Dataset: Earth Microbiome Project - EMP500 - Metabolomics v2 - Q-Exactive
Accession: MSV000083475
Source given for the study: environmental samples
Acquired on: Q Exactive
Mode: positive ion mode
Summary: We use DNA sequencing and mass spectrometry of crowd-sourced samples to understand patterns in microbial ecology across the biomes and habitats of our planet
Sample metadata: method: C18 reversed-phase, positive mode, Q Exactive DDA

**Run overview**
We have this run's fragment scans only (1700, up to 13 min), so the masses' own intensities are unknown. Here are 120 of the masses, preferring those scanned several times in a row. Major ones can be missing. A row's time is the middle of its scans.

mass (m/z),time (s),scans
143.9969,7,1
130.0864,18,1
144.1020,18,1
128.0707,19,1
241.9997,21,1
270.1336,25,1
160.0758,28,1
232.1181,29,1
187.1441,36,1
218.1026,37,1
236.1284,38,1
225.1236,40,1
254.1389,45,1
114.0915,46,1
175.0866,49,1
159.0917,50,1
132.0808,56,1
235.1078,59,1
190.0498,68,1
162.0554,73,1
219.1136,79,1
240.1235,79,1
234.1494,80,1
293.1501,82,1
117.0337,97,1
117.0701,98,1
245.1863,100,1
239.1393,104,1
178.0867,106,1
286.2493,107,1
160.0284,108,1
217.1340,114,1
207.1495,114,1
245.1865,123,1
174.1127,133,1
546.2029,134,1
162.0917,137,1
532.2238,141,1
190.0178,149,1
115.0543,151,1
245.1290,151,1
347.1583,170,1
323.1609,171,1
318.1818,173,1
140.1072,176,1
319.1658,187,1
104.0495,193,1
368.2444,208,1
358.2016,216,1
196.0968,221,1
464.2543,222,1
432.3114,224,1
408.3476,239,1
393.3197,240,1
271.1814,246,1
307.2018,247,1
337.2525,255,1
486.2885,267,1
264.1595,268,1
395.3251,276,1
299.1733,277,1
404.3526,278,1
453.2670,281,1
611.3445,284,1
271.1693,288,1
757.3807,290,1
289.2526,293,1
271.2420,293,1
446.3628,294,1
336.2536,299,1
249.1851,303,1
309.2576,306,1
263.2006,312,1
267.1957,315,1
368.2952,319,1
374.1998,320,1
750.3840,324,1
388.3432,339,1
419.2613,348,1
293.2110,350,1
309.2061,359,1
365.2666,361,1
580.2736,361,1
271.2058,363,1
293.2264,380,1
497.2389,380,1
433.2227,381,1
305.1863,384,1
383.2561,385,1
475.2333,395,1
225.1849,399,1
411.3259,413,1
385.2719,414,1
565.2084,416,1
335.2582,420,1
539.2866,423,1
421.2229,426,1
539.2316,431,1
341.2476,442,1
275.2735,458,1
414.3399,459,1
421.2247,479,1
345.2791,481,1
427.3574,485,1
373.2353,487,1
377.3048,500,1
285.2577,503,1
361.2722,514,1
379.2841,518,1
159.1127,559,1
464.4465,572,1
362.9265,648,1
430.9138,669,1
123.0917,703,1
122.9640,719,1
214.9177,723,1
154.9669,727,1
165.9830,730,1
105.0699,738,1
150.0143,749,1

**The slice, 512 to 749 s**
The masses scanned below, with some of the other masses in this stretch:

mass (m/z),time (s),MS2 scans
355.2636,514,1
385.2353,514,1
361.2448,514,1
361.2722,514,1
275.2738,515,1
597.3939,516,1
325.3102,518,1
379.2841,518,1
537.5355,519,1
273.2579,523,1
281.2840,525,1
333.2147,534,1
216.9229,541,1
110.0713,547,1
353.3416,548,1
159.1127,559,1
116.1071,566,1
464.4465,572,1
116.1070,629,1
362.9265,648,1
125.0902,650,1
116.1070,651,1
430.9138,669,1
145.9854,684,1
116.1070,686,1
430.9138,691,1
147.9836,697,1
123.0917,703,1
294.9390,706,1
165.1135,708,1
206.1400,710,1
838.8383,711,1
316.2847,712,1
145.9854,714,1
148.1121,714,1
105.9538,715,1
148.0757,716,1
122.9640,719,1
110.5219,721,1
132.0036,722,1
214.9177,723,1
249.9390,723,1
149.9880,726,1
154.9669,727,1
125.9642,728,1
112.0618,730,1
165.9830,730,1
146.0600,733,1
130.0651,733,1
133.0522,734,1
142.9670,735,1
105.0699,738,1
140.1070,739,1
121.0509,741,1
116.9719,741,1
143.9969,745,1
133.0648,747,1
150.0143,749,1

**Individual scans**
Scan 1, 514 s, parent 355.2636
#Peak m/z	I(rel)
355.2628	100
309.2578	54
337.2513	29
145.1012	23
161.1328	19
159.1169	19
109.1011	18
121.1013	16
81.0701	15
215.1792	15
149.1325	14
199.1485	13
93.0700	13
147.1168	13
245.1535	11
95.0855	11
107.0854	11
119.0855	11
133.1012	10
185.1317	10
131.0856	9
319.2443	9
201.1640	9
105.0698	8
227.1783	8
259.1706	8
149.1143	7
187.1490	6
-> [M+H-2H2O]+ of C24H38O4; best candidate, uncertain: 12-Ketolithocholic acid, CC(CCC(=O)O)C1CCC2C3CCC4CC(O)CCC4(C)C3CC(=O)C12C. Likely class: Steroids and steroid derivatives.
Candidates for C24H38O4 [M+H-2H2O]+, with the chance of each:
12-Ketolithocholic acid, CC(CCC(=O)O)C1CCC2C3CCC4CC(O)CCC4(C)C3CC(=O)C12C: 0.68
something else: 0.32
Peaks:
355.2628 C24H35O2+ (precursor)
309.2578 C23H33+
245.1535 C16H21O2+
215.1792 C16H23+
201.1640 C15H21+
199.1485 C15H19+
187.1490 C14H19+
185.1317 C14H17+
161.1328 C12H17+
159.1169 C12H15+
149.1325 C11H17+
147.1168 C11H15+
145.1012 C11H13+
133.1012 C10H13+
131.0856 C10H11+
119.0855 C9H11+
109.1011 C8H13+
107.0854 C8H11+
105.0698 C8H9+
95.0855 C7H11+
93.0700 C7H9+
81.0701 C6H9+

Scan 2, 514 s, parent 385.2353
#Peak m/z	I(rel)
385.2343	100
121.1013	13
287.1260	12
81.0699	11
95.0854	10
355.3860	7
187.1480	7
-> Tentative composition C22H34NaO4+.
Peaks:
385.2343 C22H34NaO4+ (precursor)
287.1260 C15H20NaO4+
187.1480 C14H19+
95.0854 C7H11+
81.0699 C6H9+

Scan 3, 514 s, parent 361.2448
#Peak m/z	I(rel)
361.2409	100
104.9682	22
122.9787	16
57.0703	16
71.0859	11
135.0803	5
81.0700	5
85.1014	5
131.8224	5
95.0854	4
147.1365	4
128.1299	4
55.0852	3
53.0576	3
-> Fragments with one fitting formula: 135.0803 C9H11O+, 95.0854 C7H11+, 85.1014 C6H13+, 81.0700 C6H9+, 71.0859 C5H11+, 57.0703 C4H9+. No formula scored well. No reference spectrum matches.

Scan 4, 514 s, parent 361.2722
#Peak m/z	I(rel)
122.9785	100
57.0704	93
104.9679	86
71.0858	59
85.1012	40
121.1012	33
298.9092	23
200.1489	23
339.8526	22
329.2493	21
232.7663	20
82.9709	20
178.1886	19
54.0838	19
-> Fragments with one fitting formula: 85.1012 C6H13+, 71.0858 C5H11+, 57.0704 C4H9+. No formula scored well. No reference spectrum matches.

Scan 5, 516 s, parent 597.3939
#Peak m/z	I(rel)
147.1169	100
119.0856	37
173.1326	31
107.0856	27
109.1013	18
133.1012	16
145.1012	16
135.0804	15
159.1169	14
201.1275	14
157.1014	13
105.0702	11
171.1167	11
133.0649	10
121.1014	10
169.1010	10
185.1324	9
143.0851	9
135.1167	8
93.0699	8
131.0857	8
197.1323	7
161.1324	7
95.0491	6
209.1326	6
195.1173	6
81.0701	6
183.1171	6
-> The ion is C40H53O4+.
Peaks:
209.1326 C16H17+
201.1275 C14H17O+
197.1323 C15H17+
195.1173 C15H15+
185.1324 C14H17+
183.1171 C14H15+
173.1326 C13H17+
171.1167 C13H15+
169.1010 C13H13+
161.1324 C12H17+
159.1169 C12H15+
157.1014 C12H13+
147.1169 C11H15+
145.1012 C11H13+
143.0851 C11H11+
135.1167 C10H15+
135.0804 C9H11O+
133.1012 C10H13+
133.0649 C9H9O+
131.0857 C10H11+
119.0856 C9H11+
109.1013 C8H13+
107.0856 C8H11+
105.0702 C8H9+
95.0491 C6H7O+
93.0699 C7H9+
81.0701 C6H9+

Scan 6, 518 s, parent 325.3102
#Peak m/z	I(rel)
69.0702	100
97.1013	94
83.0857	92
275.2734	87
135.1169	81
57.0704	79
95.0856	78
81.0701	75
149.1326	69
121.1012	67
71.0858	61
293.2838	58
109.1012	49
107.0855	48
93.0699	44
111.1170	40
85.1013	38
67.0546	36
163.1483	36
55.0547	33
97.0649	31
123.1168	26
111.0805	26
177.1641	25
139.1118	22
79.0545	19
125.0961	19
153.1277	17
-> The ion is C21H41O2+. Likely class: Fatty Acyls.
Peaks:
293.2838 C20H37O+
275.2734 C20H35+
177.1641 C13H21+
163.1483 C12H19+
153.1277 C10H17O+
149.1326 C11H17+
139.1118 C9H15O+
135.1169 C10H15+
125.0961 C8H13O+
123.1168 C9H15+
111.1170 C8H15+
111.0805 C7H11O+
109.1012 C8H13+
107.0855 C8H11+
97.1013 C7H13+
97.0649 C6H9O+
95.0856 C7H11+
93.0699 C7H9+
85.1013 C6H13+
83.0857 C6H11+
81.0701 C6H9+
79.0545 C6H7+
71.0858 C5H11+
69.0702 C5H9+
67.0546 C5H7+
57.0704 C4H9+
55.0547 C4H7+

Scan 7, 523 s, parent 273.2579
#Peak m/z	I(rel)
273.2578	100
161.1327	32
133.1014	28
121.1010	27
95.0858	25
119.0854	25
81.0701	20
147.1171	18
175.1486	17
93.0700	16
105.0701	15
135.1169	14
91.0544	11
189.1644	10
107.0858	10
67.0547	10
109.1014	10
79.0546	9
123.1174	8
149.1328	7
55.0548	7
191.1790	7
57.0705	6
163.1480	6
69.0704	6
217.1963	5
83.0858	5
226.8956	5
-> The ion is C20H33+.
Peaks:
273.2578 C20H33+ (precursor)
191.1790 C14H23+
189.1644 C14H21+
175.1486 C13H19+
163.1480 C12H19+
161.1327 C12H17+
149.1328 C11H17+
147.1171 C11H15+
135.1169 C10H15+
133.1014 C10H13+
123.1174 C9H15+
119.0854 C9H11+
109.1014 C8H13+
107.0858 C8H11+
105.0701 C8H9+
95.0858 C7H11+
93.0700 C7H9+
91.0544 C7H7+
83.0858 C6H11+
81.0701 C6H9+
79.0546 C6H7+
69.0704 C5H9+
67.0547 C5H7+
57.0705 C4H9+
55.0548 C4H7+

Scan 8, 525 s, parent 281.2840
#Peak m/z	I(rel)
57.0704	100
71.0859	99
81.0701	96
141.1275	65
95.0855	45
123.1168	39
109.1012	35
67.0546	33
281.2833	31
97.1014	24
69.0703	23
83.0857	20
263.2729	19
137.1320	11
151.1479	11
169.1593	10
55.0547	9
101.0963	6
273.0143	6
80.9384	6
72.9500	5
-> The ion is C19H37O+.
Peaks:
281.2833 C19H37O+ (precursor)
263.2729 C19H35+
169.1593 C11H21O+
151.1479 C11H19+
141.1275 C9H17O+
137.1320 C10H17+
123.1168 C9H15+
109.1012 C8H13+
101.0963 C6H13O+
97.1014 C7H13+
95.0855 C7H11+
83.0857 C6H11+
81.0701 C6H9+
71.0859 C5H11+
69.0703 C5H9+
67.0546 C5H7+
57.0704 C4H9+
55.0547 C4H7+

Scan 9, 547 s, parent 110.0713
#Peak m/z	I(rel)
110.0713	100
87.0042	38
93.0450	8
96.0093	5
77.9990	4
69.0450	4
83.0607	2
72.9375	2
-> Ion C5H8N3+, likely [M+H]+ of C5H7N3; structure open.

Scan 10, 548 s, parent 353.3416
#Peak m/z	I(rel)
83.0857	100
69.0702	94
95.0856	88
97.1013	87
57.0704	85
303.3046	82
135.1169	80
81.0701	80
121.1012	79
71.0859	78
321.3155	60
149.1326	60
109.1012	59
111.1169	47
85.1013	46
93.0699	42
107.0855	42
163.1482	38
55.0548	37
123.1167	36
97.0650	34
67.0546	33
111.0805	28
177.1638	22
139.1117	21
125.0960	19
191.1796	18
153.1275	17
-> The ion is C23H45O2+. Likely class: Fatty Acyls.
Peaks:
321.3155 C22H41O+
303.3046 C22H39+
191.1796 C14H23+
177.1638 C13H21+
163.1482 C12H19+
153.1275 C10H17O+
149.1326 C11H17+
139.1117 C9H15O+
135.1169 C10H15+
125.0960 C8H13O+
123.1167 C9H15+
111.1169 C8H15+
111.0805 C7H11O+
109.1012 C8H13+
107.0855 C8H11+
97.1013 C7H13+
97.0650 C6H9O+
95.0856 C7H11+
93.0699 C7H9+
85.1013 C6H13+
83.0857 C6H11+
81.0701 C6H9+
71.0859 C5H11+
69.0702 C5H9+
67.0546 C5H7+
57.0704 C4H9+
55.0548 C4H7+

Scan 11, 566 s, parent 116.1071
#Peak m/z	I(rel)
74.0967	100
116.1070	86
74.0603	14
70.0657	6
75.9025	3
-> The ion is C6H14NO+.
Peaks:
116.1070 C6H14NO+ (precursor)
74.0967 C4H12N+
74.0603 C3H8NO+
70.0657 C4H8N+

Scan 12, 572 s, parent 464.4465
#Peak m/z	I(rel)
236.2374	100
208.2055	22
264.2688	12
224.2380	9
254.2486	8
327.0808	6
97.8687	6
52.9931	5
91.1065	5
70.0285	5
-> The ion is C30H58NO2+.
Peaks:
264.2688 C18H34N+
254.2486 C16H32NO+
236.2374 C16H30N+
224.2380 C15H30N+
208.2055 C14H26N+
70.0285 C3H4NO+

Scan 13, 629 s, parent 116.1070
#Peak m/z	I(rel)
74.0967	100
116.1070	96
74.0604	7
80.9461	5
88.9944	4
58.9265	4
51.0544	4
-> The ion is C6H14NO+. Likely class: Carboxylic acids and derivatives.
Peaks:
116.1070 C6H14NO+ (precursor)
74.0967 C4H12N+
74.0604 C3H8NO+

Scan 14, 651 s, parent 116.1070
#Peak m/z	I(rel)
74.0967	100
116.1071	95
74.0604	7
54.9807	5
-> The ion is C6H14NO+. Likely class: Carboxylic acids and derivatives.
Peaks:
116.1071 C6H14NO+ (precursor)
74.0967 C4H12N+
74.0604 C3H8NO+

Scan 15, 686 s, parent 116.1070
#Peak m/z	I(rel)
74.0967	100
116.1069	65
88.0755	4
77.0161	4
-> The ion is C6H14NO+. Likely class: Carboxylic acids and derivatives.
Peaks:
116.1069 C6H14NO+ (precursor)
88.0755 C4H10NO+
74.0967 C4H12N+

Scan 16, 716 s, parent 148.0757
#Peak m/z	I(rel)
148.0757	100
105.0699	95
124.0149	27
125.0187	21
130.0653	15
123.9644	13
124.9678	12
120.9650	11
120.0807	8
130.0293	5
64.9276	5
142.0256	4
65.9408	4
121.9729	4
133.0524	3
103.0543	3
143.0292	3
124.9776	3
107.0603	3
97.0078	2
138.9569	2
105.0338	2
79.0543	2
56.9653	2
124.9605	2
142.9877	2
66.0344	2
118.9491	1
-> Ion C9H10NO+, likely [M+H]+ of C9H9NO; structure open.
Candidates for C9H9NO [M+H]+, with the chance of each:
2-phenylethyl isocyanate, O=C=NCCc1ccccc1: 0.46
1-isocyanatoethylbenzene, CC(N=C=O)c1ccccc1: 0.04
something else: 0.50
Peaks:
148.0757 C9H10NO+ (precursor)
130.0653 C9H8N+
120.0807 C8H10N+
105.0699 C8H9+

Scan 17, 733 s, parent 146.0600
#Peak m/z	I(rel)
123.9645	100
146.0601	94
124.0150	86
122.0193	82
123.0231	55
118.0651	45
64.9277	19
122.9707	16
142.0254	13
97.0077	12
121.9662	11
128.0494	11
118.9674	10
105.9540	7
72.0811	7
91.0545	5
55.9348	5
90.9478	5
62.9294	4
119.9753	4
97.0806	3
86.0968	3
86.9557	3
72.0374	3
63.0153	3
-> Tentative composition C9H8NO+. Much of the strong signal is not assigned to this ion.

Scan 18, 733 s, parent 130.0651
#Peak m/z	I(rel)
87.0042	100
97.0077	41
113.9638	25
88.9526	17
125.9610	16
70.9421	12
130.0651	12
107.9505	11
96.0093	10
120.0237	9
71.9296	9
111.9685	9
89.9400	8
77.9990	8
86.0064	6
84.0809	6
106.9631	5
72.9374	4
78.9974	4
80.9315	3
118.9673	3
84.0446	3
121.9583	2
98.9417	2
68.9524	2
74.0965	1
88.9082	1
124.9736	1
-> The ion is C9H8N+. Another ion of the same compound would help confirm this. Much of the strong signal is not assigned to this ion.

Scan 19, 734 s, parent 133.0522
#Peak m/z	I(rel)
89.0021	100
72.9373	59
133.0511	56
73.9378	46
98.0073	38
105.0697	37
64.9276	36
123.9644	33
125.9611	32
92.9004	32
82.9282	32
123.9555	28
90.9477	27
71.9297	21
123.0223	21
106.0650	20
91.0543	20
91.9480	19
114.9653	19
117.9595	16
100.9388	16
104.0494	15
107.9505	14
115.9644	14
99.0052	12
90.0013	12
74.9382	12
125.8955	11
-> Fragments with one fitting formula: 104.0494 C7H6N+, 91.0543 C7H7+. Often a marker: 91.0543 (benzyl or tropylium); isomers are possible. No formula scored well. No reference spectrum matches.

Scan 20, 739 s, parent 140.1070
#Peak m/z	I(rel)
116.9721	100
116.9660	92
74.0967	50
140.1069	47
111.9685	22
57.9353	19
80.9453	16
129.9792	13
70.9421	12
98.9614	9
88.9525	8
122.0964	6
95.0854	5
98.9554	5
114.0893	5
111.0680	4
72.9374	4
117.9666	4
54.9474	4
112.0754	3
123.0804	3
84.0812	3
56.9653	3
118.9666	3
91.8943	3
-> Tentative composition C8H14NO+. The call may need more than this one scan. Much of the strong signal is not assigned to this ion.

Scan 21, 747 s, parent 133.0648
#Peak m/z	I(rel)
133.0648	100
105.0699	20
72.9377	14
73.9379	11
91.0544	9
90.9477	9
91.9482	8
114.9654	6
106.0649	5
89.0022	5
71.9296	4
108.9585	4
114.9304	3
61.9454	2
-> Ion C9H9O+, likely [M+H]+ of C9H8O; structure open.

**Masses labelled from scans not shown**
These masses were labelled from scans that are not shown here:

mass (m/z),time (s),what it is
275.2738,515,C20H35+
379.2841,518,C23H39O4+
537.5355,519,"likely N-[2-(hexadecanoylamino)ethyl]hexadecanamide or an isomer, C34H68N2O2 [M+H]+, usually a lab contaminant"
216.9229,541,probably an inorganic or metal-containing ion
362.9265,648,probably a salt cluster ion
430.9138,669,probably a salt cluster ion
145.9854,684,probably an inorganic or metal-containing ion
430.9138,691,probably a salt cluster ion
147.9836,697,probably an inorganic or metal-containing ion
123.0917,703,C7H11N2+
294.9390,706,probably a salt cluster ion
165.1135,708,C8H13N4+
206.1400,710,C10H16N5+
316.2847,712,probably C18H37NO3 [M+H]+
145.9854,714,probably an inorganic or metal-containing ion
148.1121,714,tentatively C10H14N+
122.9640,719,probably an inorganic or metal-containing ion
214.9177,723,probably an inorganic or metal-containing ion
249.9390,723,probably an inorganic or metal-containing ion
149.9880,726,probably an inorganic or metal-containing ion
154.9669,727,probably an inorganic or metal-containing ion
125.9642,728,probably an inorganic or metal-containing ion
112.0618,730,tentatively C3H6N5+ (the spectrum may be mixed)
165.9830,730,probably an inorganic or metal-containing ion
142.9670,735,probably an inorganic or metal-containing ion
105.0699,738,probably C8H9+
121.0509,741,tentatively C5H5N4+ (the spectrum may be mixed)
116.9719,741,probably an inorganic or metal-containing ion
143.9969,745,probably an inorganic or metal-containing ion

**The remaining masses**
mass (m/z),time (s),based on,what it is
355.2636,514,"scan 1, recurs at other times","tentatively 12-Ketolithocholic acid, C24H38O4 [M+H-2H2O]+ (perhaps background, or a peak's tail)"
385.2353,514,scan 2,tentatively C22H34NaO4+
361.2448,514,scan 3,not assigned
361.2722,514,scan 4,not assigned
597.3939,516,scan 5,C40H53O4+
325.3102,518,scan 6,C21H41O2+
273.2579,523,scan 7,C20H33+
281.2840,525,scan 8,C19H37O+
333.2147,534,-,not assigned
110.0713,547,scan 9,probably C5H7N3 [M+H]+
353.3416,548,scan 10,C23H45O2+
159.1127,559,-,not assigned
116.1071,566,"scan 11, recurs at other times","C6H14NO+ (perhaps background, or a peak's tail)"
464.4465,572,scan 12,C30H58NO2+
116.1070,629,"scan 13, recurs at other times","C6H14NO+ (perhaps background, or a peak's tail)"
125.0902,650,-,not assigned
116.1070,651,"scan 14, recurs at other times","C6H14NO+ (perhaps background, or a peak's tail)"
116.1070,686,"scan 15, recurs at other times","C6H14NO+ (perhaps background, or a peak's tail)"
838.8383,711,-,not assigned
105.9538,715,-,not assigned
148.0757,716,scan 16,probably C9H9NO [M+H]+
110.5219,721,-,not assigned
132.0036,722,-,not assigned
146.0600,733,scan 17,tentatively C9H8NO+ (the spectrum may be mixed)
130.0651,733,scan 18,probably C9H8N+ (the spectrum may be mixed)
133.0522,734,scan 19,not assigned
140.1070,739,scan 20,tentatively C8H14NO+ (the spectrum may be mixed)
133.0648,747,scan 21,probably C9H8O [M+H]+
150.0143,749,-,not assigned